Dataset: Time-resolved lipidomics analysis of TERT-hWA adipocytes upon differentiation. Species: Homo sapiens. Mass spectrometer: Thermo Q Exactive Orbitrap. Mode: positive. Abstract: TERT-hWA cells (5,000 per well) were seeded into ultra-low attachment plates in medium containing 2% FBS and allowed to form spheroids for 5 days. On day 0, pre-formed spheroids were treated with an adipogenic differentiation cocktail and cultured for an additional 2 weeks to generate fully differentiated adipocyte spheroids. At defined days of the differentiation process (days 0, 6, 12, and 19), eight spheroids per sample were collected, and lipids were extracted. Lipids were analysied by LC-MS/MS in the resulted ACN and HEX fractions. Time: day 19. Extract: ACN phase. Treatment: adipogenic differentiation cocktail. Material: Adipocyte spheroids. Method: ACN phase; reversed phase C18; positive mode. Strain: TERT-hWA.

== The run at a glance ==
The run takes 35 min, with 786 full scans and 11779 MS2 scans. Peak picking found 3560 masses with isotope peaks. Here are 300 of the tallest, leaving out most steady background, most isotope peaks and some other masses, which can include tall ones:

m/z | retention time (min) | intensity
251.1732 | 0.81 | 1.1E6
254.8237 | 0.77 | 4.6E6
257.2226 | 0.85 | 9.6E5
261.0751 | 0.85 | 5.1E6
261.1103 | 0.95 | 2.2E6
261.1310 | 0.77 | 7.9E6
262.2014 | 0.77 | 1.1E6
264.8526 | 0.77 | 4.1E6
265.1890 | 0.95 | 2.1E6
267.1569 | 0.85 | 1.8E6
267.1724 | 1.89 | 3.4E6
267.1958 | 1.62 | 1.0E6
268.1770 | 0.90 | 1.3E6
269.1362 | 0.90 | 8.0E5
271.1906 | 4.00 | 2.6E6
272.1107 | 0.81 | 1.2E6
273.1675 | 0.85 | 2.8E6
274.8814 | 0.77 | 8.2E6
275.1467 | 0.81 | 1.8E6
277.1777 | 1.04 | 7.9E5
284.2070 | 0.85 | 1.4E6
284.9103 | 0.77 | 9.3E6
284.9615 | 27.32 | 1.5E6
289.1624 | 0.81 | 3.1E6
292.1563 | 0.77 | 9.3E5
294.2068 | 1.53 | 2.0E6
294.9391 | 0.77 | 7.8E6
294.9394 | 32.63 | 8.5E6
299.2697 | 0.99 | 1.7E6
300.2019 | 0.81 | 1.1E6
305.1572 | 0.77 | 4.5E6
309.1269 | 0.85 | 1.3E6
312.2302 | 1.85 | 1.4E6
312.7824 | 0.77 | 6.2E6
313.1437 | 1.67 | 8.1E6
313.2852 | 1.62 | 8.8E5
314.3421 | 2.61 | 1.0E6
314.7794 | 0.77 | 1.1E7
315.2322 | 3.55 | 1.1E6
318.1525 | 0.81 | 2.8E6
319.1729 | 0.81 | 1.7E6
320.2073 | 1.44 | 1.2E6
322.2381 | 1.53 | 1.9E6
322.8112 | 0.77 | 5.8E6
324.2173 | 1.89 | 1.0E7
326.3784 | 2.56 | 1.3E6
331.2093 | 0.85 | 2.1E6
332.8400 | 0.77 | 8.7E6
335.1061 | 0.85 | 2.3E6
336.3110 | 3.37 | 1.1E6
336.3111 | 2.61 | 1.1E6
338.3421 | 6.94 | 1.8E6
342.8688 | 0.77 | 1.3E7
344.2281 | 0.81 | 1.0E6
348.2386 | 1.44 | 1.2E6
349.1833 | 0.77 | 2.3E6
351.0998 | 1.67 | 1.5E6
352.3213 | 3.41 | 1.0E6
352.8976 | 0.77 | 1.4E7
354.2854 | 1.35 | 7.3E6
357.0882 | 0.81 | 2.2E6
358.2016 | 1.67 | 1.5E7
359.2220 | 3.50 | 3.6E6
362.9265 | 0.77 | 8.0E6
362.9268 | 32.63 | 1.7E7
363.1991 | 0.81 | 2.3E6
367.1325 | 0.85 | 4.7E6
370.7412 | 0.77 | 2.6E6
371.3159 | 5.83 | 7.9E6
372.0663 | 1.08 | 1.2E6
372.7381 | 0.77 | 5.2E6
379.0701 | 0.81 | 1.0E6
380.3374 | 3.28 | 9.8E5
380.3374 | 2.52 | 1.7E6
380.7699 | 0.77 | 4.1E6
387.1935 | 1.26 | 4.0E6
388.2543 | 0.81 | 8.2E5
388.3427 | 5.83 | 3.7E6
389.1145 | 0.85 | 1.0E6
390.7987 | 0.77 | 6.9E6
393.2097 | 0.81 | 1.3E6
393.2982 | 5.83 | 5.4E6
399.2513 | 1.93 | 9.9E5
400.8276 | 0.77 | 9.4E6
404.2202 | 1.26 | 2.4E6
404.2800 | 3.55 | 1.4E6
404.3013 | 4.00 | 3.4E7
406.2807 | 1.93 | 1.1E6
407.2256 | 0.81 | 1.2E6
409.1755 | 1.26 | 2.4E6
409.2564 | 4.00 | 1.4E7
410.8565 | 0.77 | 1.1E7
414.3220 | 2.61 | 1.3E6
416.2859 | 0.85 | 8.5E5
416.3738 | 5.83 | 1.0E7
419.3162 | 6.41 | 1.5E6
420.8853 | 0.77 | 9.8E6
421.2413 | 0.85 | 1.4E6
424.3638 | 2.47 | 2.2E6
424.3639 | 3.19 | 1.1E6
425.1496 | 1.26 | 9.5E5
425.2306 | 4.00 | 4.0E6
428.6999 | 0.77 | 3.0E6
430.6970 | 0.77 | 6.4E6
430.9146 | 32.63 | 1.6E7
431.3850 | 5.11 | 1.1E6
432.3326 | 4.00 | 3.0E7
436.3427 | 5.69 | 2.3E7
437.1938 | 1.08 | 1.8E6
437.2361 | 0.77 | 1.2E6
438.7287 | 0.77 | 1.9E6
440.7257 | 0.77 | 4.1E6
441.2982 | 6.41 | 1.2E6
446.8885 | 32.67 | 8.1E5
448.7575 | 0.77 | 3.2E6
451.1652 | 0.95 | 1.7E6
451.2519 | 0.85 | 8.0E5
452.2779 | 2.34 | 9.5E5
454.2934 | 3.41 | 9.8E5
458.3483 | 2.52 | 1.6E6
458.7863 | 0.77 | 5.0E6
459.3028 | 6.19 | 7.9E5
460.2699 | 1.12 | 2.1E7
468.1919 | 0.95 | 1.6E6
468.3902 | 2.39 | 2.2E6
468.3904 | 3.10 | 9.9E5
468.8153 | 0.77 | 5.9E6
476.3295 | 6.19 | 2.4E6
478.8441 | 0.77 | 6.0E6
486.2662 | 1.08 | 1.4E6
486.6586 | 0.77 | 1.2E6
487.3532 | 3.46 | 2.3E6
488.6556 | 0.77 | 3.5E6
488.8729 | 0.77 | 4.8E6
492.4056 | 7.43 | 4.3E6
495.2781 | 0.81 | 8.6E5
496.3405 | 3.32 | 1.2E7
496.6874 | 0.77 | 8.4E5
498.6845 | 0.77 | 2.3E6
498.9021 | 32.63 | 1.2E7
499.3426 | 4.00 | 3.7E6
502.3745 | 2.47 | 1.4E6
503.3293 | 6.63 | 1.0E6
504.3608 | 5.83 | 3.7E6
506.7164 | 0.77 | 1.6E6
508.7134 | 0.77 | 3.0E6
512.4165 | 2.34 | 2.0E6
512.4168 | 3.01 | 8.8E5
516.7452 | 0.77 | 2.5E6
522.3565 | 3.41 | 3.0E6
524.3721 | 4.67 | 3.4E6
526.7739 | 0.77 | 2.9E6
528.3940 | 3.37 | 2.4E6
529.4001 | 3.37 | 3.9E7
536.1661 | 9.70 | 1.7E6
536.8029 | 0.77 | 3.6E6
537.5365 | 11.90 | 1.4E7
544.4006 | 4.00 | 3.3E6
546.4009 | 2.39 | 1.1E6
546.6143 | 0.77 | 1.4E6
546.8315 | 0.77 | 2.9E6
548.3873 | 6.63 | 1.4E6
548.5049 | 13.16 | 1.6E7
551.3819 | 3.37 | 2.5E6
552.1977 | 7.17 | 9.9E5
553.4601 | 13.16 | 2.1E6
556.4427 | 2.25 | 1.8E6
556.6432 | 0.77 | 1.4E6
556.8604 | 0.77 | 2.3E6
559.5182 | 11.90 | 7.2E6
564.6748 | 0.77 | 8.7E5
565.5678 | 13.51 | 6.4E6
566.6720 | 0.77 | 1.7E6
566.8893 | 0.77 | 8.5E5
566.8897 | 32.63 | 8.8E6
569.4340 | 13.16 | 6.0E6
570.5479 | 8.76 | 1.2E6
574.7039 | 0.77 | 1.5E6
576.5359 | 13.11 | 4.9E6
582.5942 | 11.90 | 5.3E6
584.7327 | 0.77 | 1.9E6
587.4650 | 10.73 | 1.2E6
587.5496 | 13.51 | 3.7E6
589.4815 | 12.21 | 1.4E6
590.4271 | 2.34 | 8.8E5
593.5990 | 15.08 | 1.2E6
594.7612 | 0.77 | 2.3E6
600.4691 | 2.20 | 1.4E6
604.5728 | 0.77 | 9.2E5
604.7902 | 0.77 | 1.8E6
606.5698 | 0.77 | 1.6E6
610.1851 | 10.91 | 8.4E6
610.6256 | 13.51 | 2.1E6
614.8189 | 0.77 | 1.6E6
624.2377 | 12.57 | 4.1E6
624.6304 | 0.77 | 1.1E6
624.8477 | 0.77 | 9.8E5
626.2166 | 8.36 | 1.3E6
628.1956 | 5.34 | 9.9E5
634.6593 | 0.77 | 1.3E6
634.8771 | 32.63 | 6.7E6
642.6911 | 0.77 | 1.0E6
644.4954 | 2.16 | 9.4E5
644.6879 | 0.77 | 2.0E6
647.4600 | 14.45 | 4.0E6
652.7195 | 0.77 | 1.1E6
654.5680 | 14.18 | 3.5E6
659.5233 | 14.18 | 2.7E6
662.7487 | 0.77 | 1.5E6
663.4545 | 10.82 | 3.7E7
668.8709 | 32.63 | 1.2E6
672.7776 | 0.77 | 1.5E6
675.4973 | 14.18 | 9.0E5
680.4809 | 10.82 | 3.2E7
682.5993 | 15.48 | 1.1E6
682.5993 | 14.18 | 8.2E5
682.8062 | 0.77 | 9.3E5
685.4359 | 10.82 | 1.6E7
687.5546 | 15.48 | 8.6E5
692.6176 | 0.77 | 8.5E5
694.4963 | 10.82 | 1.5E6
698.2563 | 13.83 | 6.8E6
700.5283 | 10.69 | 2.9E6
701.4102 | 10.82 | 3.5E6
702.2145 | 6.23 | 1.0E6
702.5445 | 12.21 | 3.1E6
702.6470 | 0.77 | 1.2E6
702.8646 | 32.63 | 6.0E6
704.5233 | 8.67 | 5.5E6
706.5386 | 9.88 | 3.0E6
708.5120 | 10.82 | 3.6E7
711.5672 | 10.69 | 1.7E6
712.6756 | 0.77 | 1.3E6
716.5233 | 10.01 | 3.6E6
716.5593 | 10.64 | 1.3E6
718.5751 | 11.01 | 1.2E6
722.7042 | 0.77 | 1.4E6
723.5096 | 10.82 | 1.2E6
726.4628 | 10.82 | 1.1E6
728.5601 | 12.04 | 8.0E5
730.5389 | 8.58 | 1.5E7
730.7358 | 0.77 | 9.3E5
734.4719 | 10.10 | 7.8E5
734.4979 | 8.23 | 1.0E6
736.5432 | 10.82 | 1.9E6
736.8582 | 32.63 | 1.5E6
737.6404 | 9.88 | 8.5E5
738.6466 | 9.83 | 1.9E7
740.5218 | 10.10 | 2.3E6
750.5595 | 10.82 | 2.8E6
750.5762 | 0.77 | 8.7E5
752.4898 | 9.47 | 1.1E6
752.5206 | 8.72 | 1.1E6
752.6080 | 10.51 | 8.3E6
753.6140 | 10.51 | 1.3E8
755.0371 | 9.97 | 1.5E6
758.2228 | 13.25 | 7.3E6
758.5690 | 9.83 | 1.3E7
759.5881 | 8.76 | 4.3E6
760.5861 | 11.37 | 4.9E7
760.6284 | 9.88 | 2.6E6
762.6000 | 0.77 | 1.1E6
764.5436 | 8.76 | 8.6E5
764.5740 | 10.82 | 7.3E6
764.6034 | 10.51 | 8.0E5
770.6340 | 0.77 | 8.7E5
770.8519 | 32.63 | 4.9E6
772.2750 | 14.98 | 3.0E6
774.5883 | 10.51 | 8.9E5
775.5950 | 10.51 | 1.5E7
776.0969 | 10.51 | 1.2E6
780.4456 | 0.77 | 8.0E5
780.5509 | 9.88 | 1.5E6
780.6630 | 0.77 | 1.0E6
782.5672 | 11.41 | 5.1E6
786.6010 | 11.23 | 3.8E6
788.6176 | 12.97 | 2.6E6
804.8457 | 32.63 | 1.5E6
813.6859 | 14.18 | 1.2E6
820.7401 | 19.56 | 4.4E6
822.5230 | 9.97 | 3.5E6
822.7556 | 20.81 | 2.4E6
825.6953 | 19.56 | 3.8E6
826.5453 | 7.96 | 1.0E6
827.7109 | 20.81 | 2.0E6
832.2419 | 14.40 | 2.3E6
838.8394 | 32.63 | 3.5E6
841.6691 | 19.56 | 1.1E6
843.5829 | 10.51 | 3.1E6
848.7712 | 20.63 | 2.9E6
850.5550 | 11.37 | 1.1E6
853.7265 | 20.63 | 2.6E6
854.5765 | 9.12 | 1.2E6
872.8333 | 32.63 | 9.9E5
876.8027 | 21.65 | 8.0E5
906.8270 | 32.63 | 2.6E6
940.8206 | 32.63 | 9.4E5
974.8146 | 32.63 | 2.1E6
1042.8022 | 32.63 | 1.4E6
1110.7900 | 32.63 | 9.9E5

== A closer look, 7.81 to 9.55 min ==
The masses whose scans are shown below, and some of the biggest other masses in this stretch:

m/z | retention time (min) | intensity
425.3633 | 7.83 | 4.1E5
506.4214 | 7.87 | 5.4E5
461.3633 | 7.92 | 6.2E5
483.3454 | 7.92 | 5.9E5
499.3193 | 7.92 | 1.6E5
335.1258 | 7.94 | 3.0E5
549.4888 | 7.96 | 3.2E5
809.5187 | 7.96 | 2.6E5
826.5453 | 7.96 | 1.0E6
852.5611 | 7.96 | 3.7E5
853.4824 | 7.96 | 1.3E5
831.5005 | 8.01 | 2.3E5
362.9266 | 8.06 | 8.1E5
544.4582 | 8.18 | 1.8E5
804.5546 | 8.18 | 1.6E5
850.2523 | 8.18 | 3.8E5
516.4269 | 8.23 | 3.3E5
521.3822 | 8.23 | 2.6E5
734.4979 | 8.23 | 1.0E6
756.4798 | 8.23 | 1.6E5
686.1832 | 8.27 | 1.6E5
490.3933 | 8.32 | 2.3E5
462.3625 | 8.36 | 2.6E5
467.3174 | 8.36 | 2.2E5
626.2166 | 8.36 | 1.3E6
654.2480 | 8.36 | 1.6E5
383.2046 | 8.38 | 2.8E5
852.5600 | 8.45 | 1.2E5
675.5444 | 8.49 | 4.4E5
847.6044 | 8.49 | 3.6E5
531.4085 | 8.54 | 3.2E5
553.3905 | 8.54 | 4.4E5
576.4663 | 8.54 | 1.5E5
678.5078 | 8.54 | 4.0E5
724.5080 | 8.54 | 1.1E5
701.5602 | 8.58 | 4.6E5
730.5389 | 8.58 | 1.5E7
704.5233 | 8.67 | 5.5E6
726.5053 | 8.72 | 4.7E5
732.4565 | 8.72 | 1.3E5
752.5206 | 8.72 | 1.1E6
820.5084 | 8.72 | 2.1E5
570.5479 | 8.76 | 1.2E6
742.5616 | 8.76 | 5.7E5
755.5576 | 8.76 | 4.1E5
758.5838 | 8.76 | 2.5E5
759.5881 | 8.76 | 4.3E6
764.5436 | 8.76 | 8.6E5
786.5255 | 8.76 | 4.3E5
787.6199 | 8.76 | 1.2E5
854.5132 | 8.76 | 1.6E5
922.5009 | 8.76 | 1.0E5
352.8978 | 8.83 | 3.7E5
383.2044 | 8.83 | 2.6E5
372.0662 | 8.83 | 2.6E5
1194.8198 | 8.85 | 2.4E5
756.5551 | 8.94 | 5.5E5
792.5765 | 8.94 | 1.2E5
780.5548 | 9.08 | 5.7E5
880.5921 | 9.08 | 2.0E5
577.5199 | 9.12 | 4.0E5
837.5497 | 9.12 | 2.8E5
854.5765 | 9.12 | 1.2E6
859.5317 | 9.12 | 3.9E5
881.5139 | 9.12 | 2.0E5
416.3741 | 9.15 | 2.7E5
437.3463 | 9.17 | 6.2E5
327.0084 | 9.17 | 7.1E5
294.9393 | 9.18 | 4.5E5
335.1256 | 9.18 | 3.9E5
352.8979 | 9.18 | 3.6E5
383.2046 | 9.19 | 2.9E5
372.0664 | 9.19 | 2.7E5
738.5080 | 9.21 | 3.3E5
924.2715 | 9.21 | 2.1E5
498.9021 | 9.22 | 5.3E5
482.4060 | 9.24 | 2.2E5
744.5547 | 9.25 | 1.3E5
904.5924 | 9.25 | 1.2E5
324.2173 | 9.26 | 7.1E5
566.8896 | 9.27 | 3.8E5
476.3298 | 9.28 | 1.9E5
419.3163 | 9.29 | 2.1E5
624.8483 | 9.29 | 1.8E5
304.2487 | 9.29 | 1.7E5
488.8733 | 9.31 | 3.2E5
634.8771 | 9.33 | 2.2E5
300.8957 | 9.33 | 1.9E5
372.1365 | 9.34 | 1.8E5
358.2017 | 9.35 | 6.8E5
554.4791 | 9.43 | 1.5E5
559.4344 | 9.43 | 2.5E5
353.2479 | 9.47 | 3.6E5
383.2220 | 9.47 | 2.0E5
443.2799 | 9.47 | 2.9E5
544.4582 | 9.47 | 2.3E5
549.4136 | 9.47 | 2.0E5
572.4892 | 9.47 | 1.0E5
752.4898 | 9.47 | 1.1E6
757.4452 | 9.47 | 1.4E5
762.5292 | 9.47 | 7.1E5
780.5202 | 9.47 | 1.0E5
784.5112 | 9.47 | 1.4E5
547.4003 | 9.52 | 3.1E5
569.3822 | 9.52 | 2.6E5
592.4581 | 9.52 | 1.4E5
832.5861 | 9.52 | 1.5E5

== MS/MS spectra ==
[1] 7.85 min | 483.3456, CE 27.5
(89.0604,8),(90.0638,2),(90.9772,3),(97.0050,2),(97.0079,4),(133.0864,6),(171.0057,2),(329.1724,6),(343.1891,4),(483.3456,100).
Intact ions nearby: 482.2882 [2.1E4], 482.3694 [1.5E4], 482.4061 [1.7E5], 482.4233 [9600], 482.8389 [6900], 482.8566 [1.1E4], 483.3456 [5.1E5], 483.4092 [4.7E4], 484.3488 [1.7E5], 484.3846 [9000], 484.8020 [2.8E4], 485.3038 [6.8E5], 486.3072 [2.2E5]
[M+Na]+ of C29H48O4; a weak lead is 1-O-decyl 2-O-(9-methyldecyl) benzene-1,2-dicarboxylate, CCCCCCCCCCOC(=O)c1ccccc1C(=O)OCCCCCCCCC(C)C or something close to it. Class: Benzene and substituted derivatives.
Annotated peaks: 329.1724 = C18H26NaO4+; 343.1891 = C19H28NaO4+; 483.3456 = C29H48NaO4+ precursor

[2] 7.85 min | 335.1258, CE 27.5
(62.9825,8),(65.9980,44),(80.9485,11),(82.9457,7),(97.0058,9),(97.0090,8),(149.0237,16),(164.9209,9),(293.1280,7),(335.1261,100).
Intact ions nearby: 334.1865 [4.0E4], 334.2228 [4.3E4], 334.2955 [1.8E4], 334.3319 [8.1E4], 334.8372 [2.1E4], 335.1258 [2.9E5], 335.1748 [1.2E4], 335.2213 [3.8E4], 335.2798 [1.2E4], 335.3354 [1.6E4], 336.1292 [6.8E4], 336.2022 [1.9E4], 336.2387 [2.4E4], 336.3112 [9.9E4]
Ion formula C19H20NaO4+; adduct and structure open. Another ion of the same compound would help confirm this.

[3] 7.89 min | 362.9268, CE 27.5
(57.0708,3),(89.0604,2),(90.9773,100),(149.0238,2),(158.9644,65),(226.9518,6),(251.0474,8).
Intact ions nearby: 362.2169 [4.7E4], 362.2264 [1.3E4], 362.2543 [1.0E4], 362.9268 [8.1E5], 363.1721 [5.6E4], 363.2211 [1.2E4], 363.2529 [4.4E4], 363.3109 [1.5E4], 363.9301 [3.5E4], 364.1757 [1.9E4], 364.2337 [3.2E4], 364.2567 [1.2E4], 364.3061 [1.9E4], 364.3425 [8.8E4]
Reads as salt cluster ion.

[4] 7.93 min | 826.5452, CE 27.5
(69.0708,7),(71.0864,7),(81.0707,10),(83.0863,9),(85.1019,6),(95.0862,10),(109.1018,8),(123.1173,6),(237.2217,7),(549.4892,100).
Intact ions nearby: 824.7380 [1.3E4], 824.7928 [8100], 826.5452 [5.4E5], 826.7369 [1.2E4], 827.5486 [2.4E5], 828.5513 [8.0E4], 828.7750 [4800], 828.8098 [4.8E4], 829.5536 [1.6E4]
PI 32:1, C41H77O13P, [M+NH4]+; phosphatidylinositol by its class-specific fragments.
Annotated peaks: 69.0708 = C5H9+; 71.0864 = C5H11+; 81.0707 = C6H9+; 83.0863 = C6H11+; 85.1019 = C6H13+; 95.0862 = C7H11+; 109.1018 = C8H13+; 123.1173 = C9H15+; 237.2217 = C16H29O+; 549.4892 = C35H65O4+

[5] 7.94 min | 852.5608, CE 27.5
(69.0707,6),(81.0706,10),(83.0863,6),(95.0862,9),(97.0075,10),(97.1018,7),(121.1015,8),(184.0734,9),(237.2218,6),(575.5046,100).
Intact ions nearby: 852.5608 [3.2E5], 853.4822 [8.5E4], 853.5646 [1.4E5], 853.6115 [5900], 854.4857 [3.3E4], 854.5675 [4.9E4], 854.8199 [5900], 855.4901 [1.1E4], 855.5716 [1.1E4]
[M+NH4]+ of PI 34:2, C43H79O13P (rule-based lipid annotation). Sum composition; the individual chains are not resolved.
Annotated peaks: 69.0707 = C5H9+; 81.0706 = C6H9+; 83.0863 = C6H11+; 95.0862 = C7H11+; 97.1018 = C7H13+; 121.1015 = C9H13+; 237.2218 = C16H29O+; 575.5046 = C37H67O4+

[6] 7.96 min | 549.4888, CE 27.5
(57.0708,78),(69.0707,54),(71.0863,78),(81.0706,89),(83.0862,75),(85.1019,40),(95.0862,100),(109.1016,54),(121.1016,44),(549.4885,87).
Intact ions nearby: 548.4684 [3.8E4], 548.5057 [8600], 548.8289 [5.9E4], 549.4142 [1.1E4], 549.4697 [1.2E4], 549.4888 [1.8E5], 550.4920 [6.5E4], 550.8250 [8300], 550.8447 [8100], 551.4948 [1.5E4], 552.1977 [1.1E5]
Elutes with scan 4, which has this ion among its fragments, so it may be a piece formed before the scan. Going by this scan only: Ion C35H65O4+, likely [M+H-H2O]+ of C35H66O5; structure open. Class: Glycerolipids.
Annotated peaks: 57.0708 = C4H9+; 69.0707 = C5H9+; 71.0863 = C5H11+; 81.0706 = C6H9+; 83.0862 = C6H11+; 85.1019 = C6H13+; 95.0862 = C7H11+; 109.1016 = C8H13+; 121.1016 = C9H13+; 549.4885 = C35H65O4+ precursor

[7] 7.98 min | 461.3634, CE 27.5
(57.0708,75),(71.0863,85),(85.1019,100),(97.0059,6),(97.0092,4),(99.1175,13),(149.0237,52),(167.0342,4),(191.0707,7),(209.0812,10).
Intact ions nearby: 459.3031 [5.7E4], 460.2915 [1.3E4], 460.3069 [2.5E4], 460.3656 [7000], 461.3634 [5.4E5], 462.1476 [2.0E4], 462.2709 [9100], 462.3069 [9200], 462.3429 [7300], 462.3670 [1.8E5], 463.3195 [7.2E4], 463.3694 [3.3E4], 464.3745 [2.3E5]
Comes out with scan 1, and together they fit one molecule, C29H48O4, as [M+Na]+ there and [M+H]+ here. Without that clue: [M+H]+ of C29H48O4; a weak lead is CC(C)CCCCCCCCOC(=O)c1ccccc1C(=O)OCCCCCCCC(C)C or something close to it. Class: Benzene and substituted derivatives.
Annotated peaks: 57.0708 = C4H9+; 71.0863 = C5H11+; 85.1019 = C6H13+; 99.1175 = C7H15+; 149.0237 = C8H5O3+; 167.0342 = C8H7O4+; 191.0707 = C11H11O3+; 209.0812 = C11H13O4+
Possible structures for C29H48O4 [M+H]+ (probability): CC(C)CCCCCCCCOC(=O)c1ccccc1C(=O)OCCCCCCCC(C)C, p=16%; 1-O-decyl 2-O-undecyl benzene-1,2-dicarboxylate, CCCCCCCCCCCOC(=O)c1ccccc1C(=O)OCCCCCCCCCC, p=8%; CC(C)CCCCCCCCCCOC(=O)c1ccccc1C(=O)OCCCCCC(C)C, p=5%; 1-O-decyl 2-O-(9-methyldecyl) benzene-1,2-dicarboxylate, CCCCCCCCCCOC(=O)c1ccccc1C(=O)OCCCCCCCCC(C)C, p=4%; 2-O-(8-methylnonyl) 1-O-undecyl benzene-1,2-dicarboxylate, CCCCCCCCCCCOC(=O)c1ccccc1C(=O)OCCCCCCCC(C)C, p=3%; not listed, p=64%

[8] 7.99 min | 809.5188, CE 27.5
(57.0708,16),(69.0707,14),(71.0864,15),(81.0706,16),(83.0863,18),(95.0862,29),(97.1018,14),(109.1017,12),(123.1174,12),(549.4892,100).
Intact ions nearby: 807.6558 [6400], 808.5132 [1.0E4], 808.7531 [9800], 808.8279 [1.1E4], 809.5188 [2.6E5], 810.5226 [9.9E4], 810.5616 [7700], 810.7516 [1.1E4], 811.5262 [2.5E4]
Appears at about the same time as scan 4, and the two masses fit one molecule, C41H77O13P, as [M+NH4]+ there and [M+H]+ here. The ion is then C41H78O13P+.
Annotated peaks: 57.0708 = C4H9+; 69.0707 = C5H9+; 71.0864 = C5H11+; 81.0706 = C6H9+; 83.0863 = C6H11+; 95.0862 = C7H11+; 97.1018 = C7H13+; 109.1017 = C8H13+; 123.1174 = C9H15+; 549.4892 = C35H65O4+

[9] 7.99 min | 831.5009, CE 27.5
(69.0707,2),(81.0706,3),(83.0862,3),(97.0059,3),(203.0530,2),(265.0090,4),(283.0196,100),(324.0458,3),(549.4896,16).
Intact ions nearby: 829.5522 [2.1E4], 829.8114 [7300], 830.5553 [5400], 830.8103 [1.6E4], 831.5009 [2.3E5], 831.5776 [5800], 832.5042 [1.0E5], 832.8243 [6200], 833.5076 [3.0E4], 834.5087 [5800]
Comes out with scan 4, and the two masses fit one molecule, C41H77O13P, as [M+NH4]+ there and [M+Na]+ here. So this ion is probably C41H77NaO13P+.
Annotated peaks: 283.0196 = C6H13NaO9P+; 549.4896 = C35H65O4+

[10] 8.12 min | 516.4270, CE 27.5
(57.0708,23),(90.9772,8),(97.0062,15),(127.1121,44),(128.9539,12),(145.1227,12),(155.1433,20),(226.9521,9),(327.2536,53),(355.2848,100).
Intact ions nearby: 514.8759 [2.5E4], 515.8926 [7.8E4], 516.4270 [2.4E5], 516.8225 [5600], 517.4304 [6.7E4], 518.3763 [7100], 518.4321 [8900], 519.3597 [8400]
Ion C29H58NO6+, likely [M+NH4]+ of C29H54O6; structure open. Class: Glycerolipids.
Annotated peaks: 57.0708 = C4H9+; 127.1121 = C8H15O+; 145.1227 = C8H17O2+; 155.1433 = C10H19O+; 327.2536 = C19H35O4+; 355.2848 = C21H39O4+

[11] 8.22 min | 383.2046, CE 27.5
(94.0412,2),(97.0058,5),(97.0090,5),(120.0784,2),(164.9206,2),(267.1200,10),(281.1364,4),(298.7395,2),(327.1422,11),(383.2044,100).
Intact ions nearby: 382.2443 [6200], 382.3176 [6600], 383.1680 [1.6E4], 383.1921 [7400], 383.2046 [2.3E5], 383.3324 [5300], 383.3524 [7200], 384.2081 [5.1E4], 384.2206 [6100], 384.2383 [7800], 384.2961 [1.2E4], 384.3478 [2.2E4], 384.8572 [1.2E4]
[M+Na]+ of C18H32O7: Tributyl citrate, CCCCOC(=O)CC(O)(CC(=O)OCCCC)C(=O)OCCCC, or an isomer much like it. Class: Carboxylic acids and derivatives.
Annotated peaks: 94.0412 = C6H6O+•; 281.1364 = C13H22NaO5+; 327.1422 = C14H24NaO7+; 383.2044 = C18H32NaO7+ precursor
Possible structures for C18H32O7 [M+Na]+ (probability): Tributyl citrate, CCCCOC(=O)CC(O)(CC(=O)OCCCC)C(=O)OCCCC, p=41%; tris(2-methylpropyl) 2-hydroxypropane-1,2,3-tricarboxylate, CC(C)COC(=O)CC(O)(CC(=O)OCC(C)C)C(=O)OCC(C)C, p=7%; not listed, p=52%

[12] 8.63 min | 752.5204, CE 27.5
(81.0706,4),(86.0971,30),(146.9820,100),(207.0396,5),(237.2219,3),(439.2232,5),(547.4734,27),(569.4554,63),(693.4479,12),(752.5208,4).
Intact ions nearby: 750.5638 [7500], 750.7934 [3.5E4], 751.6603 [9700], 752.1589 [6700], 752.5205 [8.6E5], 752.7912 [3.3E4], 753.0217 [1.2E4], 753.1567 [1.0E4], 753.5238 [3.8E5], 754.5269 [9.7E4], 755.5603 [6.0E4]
Ion formula C40H76NNaO8P+; adduct and structure open. Class: Glycerophospholipids.
Annotated peaks: 81.0706 = C6H9+; 86.0971 = C5H12N+; 146.9820 = C2H5NaO4P+; 207.0396 = C5H13NaO5P+; 439.2232 = C21H37NaO6P+; 547.4734 = C35H63O4+; 693.4479 = C37H67NaO8P+; 752.5208 = C40H76NNaO8P+ precursor

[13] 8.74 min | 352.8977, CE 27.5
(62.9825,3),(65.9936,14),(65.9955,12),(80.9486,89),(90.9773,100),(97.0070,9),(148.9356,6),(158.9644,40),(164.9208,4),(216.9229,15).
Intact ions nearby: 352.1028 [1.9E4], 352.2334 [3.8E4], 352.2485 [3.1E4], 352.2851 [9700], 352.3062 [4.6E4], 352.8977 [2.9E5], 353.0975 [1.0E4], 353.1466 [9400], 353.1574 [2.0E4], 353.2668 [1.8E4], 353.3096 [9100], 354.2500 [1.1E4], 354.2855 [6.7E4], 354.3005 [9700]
Reads as inorganic or metal-containing ion.

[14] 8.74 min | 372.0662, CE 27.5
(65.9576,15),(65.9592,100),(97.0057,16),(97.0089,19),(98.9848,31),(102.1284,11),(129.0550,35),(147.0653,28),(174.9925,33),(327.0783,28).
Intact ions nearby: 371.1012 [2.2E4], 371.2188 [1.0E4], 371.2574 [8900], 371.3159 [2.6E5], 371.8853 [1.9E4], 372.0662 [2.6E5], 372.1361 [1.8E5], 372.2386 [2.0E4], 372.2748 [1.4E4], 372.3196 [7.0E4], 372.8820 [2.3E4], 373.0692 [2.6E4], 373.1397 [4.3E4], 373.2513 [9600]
Small ions: 147.0653 C6H11O4+, 129.0550 C6H9O3+, 102.1284 C6H16N+. The spectrum may be mixed.

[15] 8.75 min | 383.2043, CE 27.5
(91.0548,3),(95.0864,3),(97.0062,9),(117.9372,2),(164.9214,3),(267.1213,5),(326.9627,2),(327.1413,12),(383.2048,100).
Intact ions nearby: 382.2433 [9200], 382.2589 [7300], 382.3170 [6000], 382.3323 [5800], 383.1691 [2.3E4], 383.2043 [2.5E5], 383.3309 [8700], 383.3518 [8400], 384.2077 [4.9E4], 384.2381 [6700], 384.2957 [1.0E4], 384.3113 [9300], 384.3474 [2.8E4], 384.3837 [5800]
Ion formula C18H32NaO7+; adduct and structure open.

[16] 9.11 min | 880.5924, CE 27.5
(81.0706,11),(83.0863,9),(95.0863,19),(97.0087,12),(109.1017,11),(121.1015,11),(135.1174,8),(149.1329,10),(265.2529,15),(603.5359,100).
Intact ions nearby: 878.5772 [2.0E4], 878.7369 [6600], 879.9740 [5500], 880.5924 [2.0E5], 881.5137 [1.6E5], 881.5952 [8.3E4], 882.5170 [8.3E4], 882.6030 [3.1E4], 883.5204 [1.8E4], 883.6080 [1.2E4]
Lipid: PI 36:2 (C45H83O13P, [M+NH4]+). Sum composition; the individual chains are not resolved.
Annotated peaks: 81.0706 = C6H9+; 83.0863 = C6H11+; 95.0863 = C7H11+; 109.1017 = C8H13+; 121.1015 = C9H13+; 135.1174 = C10H15+; 149.1329 = C11H17+; 265.2529 = C18H33O+; 603.5359 = C39H71O4+

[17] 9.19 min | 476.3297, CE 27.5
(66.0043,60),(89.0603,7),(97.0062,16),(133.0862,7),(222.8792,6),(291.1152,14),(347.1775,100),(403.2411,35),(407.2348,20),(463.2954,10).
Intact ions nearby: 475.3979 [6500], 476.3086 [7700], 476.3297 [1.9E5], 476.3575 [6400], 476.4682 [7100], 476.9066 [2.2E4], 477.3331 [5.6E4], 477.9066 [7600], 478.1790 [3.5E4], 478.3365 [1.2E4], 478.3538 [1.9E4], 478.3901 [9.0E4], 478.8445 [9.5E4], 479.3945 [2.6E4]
Small ions: 133.0862 C6H13O3+, 89.0603 C4H9O2+.

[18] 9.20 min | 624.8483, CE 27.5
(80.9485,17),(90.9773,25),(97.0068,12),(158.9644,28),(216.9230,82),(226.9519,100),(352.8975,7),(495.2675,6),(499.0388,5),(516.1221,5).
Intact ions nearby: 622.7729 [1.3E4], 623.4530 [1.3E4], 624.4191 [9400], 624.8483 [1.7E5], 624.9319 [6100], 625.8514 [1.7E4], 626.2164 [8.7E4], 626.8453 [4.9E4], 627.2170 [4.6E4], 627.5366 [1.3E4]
Reads as inorganic or metal-containing ion.

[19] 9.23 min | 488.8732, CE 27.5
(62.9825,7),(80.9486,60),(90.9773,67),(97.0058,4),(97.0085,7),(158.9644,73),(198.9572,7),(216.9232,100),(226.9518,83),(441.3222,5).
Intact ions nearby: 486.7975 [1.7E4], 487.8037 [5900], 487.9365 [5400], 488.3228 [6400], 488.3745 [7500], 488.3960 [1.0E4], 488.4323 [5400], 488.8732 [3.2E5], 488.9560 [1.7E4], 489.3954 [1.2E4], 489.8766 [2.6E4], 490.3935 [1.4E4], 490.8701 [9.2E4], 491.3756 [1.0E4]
Reads as inorganic or metal-containing ion.

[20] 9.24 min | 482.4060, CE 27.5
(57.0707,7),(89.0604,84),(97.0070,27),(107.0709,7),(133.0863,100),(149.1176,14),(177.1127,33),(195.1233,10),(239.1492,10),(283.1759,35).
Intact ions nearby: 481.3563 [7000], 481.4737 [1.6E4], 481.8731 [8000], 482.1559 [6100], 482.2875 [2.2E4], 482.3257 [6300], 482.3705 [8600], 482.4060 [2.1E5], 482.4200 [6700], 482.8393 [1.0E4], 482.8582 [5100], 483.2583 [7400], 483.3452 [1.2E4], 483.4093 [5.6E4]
Ion C25H56NO7+, likely [M+NH4]+ of C25H52O7; structure open. Class: Organooxygen compounds.
Annotated peaks: 57.0707 = C4H9+; 107.0709 = C4H11O3+; 149.1176 = C7H17O3+; 195.1233 = C8H19O5+; 239.1492 = C10H23O6+; 283.1759 = C12H27O7+
Possible structures for C25H52O7 [M+NH4]+ (probability): CCCCCCCCCCCCCOCCOCCOCCOCCOCCOCCO, p=27%; CCCCCCCCCCCC(C)OCCOCCOCCOCCOCCOCCO (in silico), p=8%; not listed, p=65%

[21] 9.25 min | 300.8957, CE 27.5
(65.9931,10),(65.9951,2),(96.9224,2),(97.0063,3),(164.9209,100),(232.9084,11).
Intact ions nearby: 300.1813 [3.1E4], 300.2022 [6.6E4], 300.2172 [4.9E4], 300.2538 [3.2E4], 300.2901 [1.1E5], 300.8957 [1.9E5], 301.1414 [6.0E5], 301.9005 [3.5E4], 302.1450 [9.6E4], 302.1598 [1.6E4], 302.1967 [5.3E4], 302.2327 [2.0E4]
Reads as inorganic or metal-containing ion. The spectrum may be mixed.

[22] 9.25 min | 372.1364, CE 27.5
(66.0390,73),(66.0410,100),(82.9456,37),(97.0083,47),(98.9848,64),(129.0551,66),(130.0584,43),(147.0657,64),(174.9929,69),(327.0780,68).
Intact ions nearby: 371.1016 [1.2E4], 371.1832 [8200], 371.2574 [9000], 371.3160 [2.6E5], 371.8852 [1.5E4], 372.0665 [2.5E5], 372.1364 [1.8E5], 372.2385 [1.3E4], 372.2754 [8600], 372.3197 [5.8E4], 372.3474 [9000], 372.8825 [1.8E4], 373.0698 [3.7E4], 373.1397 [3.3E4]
Precursor loses C2H7N to 327.0780. Small ions: 147.0657 C6H11O4+, 129.0551 C6H9O3+. The spectrum may be mixed.

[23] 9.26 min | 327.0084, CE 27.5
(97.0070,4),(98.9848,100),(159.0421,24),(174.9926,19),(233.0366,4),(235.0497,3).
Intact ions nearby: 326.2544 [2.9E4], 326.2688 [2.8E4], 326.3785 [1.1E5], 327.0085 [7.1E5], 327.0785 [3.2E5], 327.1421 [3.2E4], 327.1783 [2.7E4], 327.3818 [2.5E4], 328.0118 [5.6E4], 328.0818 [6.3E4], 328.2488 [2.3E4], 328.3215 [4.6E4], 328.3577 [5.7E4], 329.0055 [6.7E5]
Best ion formula, uncertain: C9H19Cl3O4P+.

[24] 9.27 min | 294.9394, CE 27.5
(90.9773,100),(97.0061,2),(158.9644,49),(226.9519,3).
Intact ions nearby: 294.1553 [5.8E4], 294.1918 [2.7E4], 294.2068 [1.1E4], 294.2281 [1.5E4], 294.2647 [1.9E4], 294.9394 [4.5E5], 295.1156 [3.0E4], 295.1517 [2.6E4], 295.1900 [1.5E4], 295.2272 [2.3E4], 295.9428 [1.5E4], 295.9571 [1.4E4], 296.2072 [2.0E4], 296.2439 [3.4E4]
Reads as salt cluster ion.

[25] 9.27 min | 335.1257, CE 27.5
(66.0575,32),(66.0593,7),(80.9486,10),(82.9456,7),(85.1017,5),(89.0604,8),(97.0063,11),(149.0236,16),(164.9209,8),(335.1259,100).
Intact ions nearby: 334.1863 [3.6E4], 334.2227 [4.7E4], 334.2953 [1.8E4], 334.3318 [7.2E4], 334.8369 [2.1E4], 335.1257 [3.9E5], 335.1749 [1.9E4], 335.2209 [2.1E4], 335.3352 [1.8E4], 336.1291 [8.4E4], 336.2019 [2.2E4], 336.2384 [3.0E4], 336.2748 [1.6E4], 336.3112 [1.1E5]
Ion formula C19H20NaO4+; adduct and structure open. Another ion of the same compound would help confirm this.

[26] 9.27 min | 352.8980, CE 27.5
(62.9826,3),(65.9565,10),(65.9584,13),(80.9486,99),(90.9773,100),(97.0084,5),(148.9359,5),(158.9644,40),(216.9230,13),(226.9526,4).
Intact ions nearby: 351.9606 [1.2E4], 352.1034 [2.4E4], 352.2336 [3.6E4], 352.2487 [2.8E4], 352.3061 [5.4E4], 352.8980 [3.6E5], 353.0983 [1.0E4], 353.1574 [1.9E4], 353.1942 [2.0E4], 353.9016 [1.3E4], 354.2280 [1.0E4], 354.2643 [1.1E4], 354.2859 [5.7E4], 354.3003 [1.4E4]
Reads as inorganic or metal-containing ion.

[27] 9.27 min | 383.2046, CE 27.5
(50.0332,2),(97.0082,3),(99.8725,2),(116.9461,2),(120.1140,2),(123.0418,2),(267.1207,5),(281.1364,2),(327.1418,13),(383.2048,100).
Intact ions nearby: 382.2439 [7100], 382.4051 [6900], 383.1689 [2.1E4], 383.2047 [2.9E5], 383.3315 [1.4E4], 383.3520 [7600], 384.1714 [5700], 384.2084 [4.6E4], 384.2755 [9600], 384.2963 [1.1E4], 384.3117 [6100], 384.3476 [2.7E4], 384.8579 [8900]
[M+Na]+ of C18H32O7, probably Tributyl citrate, CCCCOC(=O)CC(O)(CC(=O)OCCCC)C(=O)OCCCC. Class: Carboxylic acids and derivatives.
Annotated peaks: 123.0418 = C5H8NaO2+; 267.1207 = C12H20NaO5+; 281.1364 = C13H22NaO5+; 327.1418 = C14H24NaO7+; 383.2048 = C18H32NaO7+ precursor
Possible structures for C18H32O7 [M+Na]+ (probability): Tributyl citrate, CCCCOC(=O)CC(O)(CC(=O)OCCCC)C(=O)OCCCC, p=84%; tris(2-methylpropyl) 2-hydroxypropane-1,2,3-tricarboxylate, CC(C)COC(=O)CC(O)(CC(=O)OCC(C)C)C(=O)OCC(C)C, p=5%; not listed, p=11%

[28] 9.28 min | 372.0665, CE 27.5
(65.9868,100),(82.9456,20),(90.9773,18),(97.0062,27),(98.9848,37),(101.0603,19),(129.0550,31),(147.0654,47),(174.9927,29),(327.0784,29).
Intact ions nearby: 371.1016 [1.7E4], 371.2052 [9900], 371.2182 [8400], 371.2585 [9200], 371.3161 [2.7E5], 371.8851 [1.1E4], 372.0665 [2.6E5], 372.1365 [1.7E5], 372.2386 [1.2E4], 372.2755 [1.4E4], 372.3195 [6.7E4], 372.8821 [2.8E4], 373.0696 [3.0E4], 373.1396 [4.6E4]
Small ions: 147.0654 C6H11O4+, 129.0550 C6H9O3+, 101.0603 C5H9O2+. Formula candidates: C15H19NO6PS+, score 0.23. The spectrum may be mixed.

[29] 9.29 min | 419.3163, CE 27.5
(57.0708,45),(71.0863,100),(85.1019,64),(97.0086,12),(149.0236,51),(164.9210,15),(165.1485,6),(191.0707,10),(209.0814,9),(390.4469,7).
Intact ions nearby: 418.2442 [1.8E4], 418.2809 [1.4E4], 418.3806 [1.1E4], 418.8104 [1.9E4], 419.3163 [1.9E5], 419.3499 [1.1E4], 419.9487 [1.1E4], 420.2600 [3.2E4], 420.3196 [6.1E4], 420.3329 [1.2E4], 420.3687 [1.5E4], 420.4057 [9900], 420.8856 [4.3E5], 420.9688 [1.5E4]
Small ions: 85.1019 C6H13+.

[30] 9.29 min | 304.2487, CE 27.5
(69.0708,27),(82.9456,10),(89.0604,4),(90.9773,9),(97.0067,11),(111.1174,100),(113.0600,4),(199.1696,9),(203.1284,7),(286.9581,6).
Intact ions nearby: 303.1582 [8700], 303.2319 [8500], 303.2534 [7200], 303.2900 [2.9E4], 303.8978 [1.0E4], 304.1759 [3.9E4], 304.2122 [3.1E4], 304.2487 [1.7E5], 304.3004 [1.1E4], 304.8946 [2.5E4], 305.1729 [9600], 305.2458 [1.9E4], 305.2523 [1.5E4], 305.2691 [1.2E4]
[M+NH4]+ of C16H30O4, probably 2,2,4-Trimethyl-1,3-pentadienol diisobutyrate, CC(C)C(=O)OCC(C)(C)C(OC(=O)C(C)C)C(C)C. Class: Carboxylic acids and derivatives.
Annotated peaks: 69.0708 = C5H9+; 111.1174 = C8H15+; 113.0600 = C6H9O2+; 199.1696 = C12H23O2+; 203.1284 = C10H19O4+
Possible structures for C16H30O4 [M+NH4]+ (probability): 2,2,4-Trimethyl-1,3-pentadienol diisobutyrate, CC(C)C(=O)OCC(C)(C)C(OC(=O)C(C)C)C(C)C, p=87%; (3-butanoyloxy-2,2,4-trimethylpentyl) butanoate, CCCC(=O)OCC(C)(C)C(OC(=O)CCC)C(C)C, p=4%; not listed, p=9%

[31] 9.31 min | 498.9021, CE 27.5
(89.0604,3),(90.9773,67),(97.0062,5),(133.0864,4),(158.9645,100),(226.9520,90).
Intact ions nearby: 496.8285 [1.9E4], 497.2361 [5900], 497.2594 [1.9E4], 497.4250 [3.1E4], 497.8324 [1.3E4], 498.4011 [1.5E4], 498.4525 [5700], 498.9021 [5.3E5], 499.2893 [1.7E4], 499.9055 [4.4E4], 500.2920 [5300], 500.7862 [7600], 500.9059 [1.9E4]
Reads as salt cluster ion.

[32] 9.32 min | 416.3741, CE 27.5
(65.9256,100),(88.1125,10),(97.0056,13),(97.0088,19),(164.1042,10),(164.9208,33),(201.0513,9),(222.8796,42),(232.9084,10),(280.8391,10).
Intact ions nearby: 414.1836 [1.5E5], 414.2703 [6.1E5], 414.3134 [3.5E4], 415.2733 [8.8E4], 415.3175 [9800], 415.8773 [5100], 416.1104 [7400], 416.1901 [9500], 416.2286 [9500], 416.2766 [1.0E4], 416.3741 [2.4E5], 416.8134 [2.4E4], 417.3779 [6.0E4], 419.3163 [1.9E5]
Best ion formula, uncertain: C24H50NO4+. This scan alone may not settle the call. Much of the strong signal is not assigned to this ion.

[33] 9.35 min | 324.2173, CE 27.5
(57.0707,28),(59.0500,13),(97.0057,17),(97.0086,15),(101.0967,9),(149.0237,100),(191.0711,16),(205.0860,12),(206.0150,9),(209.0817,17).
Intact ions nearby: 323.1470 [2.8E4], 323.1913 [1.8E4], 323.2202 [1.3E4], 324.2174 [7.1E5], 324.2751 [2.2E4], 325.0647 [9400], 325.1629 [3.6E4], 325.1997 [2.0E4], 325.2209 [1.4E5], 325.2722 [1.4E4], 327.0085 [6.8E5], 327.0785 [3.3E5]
Ion C18H30NO4+, likely [M+NH4]+ of C18H26O4; structure open. Class: Benzene and substituted derivatives. This scan alone may not settle the call.
Annotated peaks: 57.0707 = C4H9+; 59.0500 = C3H7O+; 101.0967 = C6H13O+; 149.0237 = C8H5O3+; 209.0817 = C11H13O4+

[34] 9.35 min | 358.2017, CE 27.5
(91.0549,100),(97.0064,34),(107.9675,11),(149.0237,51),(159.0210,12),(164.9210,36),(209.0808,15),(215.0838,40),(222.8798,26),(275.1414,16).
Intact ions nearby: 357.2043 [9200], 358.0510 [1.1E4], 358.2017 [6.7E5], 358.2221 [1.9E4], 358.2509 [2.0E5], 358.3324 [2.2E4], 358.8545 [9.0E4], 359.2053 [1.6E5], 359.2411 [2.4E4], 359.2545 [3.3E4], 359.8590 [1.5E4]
Best ion formula, uncertain: C21H28NO4+. The call may need more than this one scan.

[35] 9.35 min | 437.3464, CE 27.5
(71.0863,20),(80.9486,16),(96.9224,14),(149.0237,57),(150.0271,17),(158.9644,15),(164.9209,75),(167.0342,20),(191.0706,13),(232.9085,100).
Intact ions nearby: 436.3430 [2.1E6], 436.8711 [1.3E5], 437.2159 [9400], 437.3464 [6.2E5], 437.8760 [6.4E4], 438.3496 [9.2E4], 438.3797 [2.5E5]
Ion formula C26H46NO4+; adduct and structure open. What was isolated is the M+1 isotope of that ion.

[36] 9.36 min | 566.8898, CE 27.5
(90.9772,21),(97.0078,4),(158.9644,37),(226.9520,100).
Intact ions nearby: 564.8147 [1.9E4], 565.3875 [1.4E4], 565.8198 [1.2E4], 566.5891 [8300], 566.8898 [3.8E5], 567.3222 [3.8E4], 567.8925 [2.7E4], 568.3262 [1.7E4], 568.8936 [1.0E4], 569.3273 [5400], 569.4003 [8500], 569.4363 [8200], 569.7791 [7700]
Reads as salt cluster ion.

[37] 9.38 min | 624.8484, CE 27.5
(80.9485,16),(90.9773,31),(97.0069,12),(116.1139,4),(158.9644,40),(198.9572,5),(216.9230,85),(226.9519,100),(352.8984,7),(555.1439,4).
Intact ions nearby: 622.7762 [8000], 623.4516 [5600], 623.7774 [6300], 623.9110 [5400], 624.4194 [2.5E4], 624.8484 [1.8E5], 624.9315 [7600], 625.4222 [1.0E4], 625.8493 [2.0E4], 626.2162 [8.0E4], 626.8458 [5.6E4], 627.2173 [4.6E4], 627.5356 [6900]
Reads as inorganic or metal-containing ion.

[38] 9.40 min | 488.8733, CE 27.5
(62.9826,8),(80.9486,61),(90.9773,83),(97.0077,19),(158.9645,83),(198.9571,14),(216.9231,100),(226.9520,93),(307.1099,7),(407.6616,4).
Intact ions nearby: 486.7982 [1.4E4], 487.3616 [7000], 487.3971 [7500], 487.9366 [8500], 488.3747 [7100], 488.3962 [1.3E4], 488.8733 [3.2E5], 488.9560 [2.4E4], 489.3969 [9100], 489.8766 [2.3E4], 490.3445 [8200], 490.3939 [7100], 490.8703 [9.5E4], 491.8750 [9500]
Reads as inorganic or metal-containing ion.

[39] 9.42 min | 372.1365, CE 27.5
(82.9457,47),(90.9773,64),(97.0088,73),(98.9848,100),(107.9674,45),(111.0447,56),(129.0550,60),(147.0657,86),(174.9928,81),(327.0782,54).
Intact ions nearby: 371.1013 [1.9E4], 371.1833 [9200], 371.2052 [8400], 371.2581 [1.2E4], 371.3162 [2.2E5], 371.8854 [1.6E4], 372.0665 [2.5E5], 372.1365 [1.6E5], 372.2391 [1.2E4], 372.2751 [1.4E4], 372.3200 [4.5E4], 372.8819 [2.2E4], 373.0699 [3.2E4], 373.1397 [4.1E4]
Precursor loses C2H7N to 327.0782. Small ions: 147.0657 C6H11O4+, 129.0550 C6H9O3+, 111.0447 C6H7O2+. The spectrum may be mixed.

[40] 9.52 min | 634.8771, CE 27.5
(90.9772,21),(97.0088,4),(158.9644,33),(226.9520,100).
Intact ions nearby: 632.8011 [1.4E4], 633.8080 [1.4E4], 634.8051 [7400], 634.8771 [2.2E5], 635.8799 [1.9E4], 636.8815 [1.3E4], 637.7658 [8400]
Reads as salt cluster ion.

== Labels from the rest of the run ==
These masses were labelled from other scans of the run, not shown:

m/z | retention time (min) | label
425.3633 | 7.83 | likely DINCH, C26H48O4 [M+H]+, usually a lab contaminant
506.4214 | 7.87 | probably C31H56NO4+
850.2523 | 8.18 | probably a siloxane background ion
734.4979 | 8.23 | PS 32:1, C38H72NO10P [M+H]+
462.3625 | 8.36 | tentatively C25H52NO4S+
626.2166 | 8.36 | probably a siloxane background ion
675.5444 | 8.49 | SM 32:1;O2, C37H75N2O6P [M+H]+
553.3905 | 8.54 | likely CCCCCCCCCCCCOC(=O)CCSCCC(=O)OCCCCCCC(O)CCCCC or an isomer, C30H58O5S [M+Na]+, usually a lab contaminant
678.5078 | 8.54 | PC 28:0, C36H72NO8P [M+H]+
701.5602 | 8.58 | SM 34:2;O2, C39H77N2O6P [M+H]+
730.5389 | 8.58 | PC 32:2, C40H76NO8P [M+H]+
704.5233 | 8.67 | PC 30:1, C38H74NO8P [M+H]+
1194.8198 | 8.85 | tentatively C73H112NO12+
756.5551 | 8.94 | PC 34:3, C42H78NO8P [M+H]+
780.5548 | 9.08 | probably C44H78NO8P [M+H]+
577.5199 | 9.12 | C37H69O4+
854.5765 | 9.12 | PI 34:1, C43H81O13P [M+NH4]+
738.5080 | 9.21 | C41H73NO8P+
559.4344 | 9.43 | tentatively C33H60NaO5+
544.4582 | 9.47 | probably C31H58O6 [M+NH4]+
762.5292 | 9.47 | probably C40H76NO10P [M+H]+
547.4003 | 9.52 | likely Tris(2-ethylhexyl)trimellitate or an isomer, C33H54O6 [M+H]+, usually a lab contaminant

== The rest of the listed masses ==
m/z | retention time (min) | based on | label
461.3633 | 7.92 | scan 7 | tentatively CC(C)CCCCCCCCOC(=O)c1ccccc1C(=O)OCCCCCCCC(C)C or an isomer, C29H48O4 [M+H]+, usually a lab contaminant
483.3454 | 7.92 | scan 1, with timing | tentatively 1-O-decyl 2-O-(9-methyldecyl) benzene-1,2-dicarboxylate or an isomer, C29H48O4 [M+Na]+, usually a lab contaminant, though it may just be [M+Na]+ of the molecule that gives 461.3633 (C29H48O4), usually a lab contaminant
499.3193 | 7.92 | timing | probably [M+K]+ of the molecule that gives 461.3633 (C29H48O4), usually a lab contaminant
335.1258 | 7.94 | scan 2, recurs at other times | probably C19H20NaO4+ (perhaps background, or a peak's tail)
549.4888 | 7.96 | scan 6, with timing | C35H65O4+, probably an in-source fragment of the molecule that gives 826.5453 (PI 32:1)
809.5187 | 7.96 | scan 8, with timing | probably [M+H]+ of the molecule that gives 826.5453 (PI 32:1)
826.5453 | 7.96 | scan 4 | PI 32:1, C41H77O13P [M+NH4]+
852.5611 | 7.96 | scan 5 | PI 34:2, C43H79O13P [M+NH4]+
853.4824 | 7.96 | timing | probably [M+2Na-H]+ of the molecule that gives 826.5453 (PI 32:1)
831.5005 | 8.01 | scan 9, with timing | probably [M+Na]+ of the molecule that gives 826.5453 (PI 32:1)
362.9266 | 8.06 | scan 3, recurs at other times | probably a salt cluster ion (perhaps background, or a peak's tail)
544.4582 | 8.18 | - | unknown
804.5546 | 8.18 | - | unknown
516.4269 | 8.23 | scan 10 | probably C29H54O6 [M+NH4]+
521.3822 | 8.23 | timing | probably [M+Na]+ of the molecule that gives 516.4269 (C29H54O6)
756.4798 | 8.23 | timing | probably [M+Na]+ of the molecule that gives 734.4979 (PS 32:1)
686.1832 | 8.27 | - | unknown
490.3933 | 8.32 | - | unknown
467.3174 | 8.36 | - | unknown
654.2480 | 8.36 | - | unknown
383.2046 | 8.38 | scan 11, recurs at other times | Tributyl citrate or an isomer, C18H32O7 [M+Na]+, usually a lab contaminant (perhaps background, or a peak's tail)
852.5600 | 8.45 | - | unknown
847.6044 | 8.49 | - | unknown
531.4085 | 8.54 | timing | probably [M+H]+ of the molecule that gives 553.3905 (likely CCCCCCCCCCCCOC(=O)CCSCCC(=O)OCCCCCCC(O)CCCCC or an isomer), usually a lab contaminant
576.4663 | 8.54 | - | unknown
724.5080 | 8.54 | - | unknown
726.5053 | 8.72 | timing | probably [M+Na]+ of the molecule that gives 704.5233 (PC 30:1)
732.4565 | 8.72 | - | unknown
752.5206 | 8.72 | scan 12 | C40H76NNaO8P+
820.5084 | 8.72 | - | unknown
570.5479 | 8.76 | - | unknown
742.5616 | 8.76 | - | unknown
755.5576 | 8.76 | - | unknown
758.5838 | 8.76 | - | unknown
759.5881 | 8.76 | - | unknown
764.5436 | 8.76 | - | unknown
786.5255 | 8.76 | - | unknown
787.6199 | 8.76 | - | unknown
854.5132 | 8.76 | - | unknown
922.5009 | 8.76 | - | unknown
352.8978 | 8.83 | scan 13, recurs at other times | probably an inorganic or metal-containing ion (perhaps background, or a peak's tail)
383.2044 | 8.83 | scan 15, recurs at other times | probably C18H32NaO7+ (perhaps background, or a peak's tail)
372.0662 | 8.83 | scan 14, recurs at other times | unknown (perhaps background, or a peak's tail)
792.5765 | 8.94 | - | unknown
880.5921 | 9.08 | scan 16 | PI 36:2, C45H83O13P [M+NH4]+
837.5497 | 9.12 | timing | probably [M+H]+ of the molecule that gives 854.5765 (PI 34:1)
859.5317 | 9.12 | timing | probably [M+Na]+ of the molecule that gives 854.5765 (PI 34:1)
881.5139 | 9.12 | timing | probably [M+2Na-H]+ of the molecule that gives 854.5765 (PI 34:1)
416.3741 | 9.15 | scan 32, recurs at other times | tentatively C24H50NO4+ (the spectrum may be mixed) (perhaps background, or a peak's tail)
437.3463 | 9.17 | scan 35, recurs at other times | perhaps an isotope peak of C26H46NO4+ (perhaps background, or a peak's tail)
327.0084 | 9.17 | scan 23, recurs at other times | tentatively C9H19Cl3O4P+ (perhaps background, or a peak's tail)
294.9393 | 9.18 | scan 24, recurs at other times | probably a salt cluster ion (perhaps background, or a peak's tail)
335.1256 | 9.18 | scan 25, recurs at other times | probably C19H20NaO4+ (perhaps background, or a peak's tail)
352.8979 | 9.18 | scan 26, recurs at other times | probably an inorganic or metal-containing ion (perhaps background, or a peak's tail)
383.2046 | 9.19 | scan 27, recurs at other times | likely Tributyl citrate, C18H32O7 [M+Na]+, usually a lab contaminant (perhaps background, or a peak's tail)
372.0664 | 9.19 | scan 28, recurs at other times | unknown (perhaps background, or a peak's tail)
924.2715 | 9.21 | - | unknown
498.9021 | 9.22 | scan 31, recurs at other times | probably a salt cluster ion (perhaps background, or a peak's tail)
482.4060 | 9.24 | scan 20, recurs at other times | probably C25H52O7 [M+NH4]+ (perhaps background, or a peak's tail)
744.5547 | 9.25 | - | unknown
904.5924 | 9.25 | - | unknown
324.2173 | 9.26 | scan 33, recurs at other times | probably C18H26O4 [M+NH4]+ (perhaps background, or a peak's tail)
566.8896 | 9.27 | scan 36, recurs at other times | probably a salt cluster ion (perhaps background, or a peak's tail)
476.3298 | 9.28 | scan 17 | unknown
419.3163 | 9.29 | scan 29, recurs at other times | unknown (perhaps background, or a peak's tail)
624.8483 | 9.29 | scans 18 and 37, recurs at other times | probably an inorganic or metal-containing ion (perhaps background, or a peak's tail)
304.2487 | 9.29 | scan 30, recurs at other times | likely 2,2,4-Trimethyl-1,3-pentadienol diisobutyrate, C16H30O4 [M+NH4]+, usually a lab contaminant (perhaps background, or a peak's tail)
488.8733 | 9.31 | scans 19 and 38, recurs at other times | probably an inorganic or metal-containing ion (perhaps background, or a peak's tail)
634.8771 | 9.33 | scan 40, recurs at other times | probably a salt cluster ion (perhaps background, or a peak's tail)
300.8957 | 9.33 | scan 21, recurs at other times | probably an inorganic or metal-containing ion (perhaps background, or a peak's tail)
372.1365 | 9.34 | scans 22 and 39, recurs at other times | unknown (perhaps background, or a peak's tail)
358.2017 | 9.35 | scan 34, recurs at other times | tentatively C21H28NO4+ (perhaps background, or a peak's tail)
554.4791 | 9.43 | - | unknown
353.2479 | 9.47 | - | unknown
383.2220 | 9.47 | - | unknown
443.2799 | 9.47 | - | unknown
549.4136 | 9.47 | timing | probably [M+Na]+ of the molecule that gives 544.4582 (C31H58O6)
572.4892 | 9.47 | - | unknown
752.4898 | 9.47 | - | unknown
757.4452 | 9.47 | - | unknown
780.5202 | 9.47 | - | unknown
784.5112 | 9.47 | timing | probably [M+Na]+ of the molecule that gives 762.5292 (C40H76NO10P)
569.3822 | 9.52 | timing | probably [M+Na]+ of the molecule that gives 547.4003 (likely Tris(2-ethylhexyl)trimellitate or an isomer), usually a lab contaminant
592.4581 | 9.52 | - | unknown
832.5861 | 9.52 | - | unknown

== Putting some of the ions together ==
- At 7.92 min, 2 masses probably come from one molecule, tentatively CC(C)CCCCCCCCOC(=O)c1ccccc1C(=O)OCCCCCCCC(C)C or an isomer (C29H48O4), usually a lab contaminant: 461.3633 [M+H]+ and 499.3193 [M+K]+.
- At 7.96 min, 5 masses probably come from one molecule, PI 32:1 (C41H77O13P): 826.5453 [M+NH4]+, 809.5187 [M+H]+, 831.5005 [M+Na]+, 853.4824 [M+2Na-H]+ and 549.4888 fragment.
- At 8.23 min, 2 masses probably come from one molecule, PS 32:1 (C38H72NO10P): 734.4979 [M+H]+ and 756.4798 [M+Na]+.
- At 8.23 min, 2 masses probably come from one molecule, C29H54O6: 516.4269 [M+NH4]+ and 521.3822 [M+Na]+.
- At 8.54 min, 2 masses probably come from one molecule, likely CCCCCCCCCCCCOC(=O)CCSCCC(=O)OCCCCCCC(O)CCCCC or an isomer (C30H58O5S), usually a lab contaminant: 553.3905 [M+Na]+ and 531.4085 [M+H]+.
- At 8.67 min, 2 masses probably come from one molecule, PC 30:1 (C38H74NO8P): 704.5233 [M+H]+ and 726.5053 [M+Na]+.
- At 9.12 min, 4 masses probably come from one molecule, PI 34:1 (C43H81O13P): 854.5765 [M+NH4]+, 837.5497 [M+H]+, 859.5317 [M+Na]+ and 881.5139 [M+2Na-H]+.
- At 9.47 min, 2 masses probably come from one molecule, C40H76NO10P: 762.5292 [M+H]+ and 784.5112 [M+Na]+.
- At 9.47 min, 2 masses probably come from one molecule, C31H58O6: 544.4582 [M+NH4]+ and 549.4136 [M+Na]+.
- At 9.52 min, 2 masses probably come from one molecule, likely Tris(2-ethylhexyl)trimellitate or an isomer (C33H54O6), usually a lab contaminant: 547.4003 [M+H]+ and 569.3822 [M+Na]+.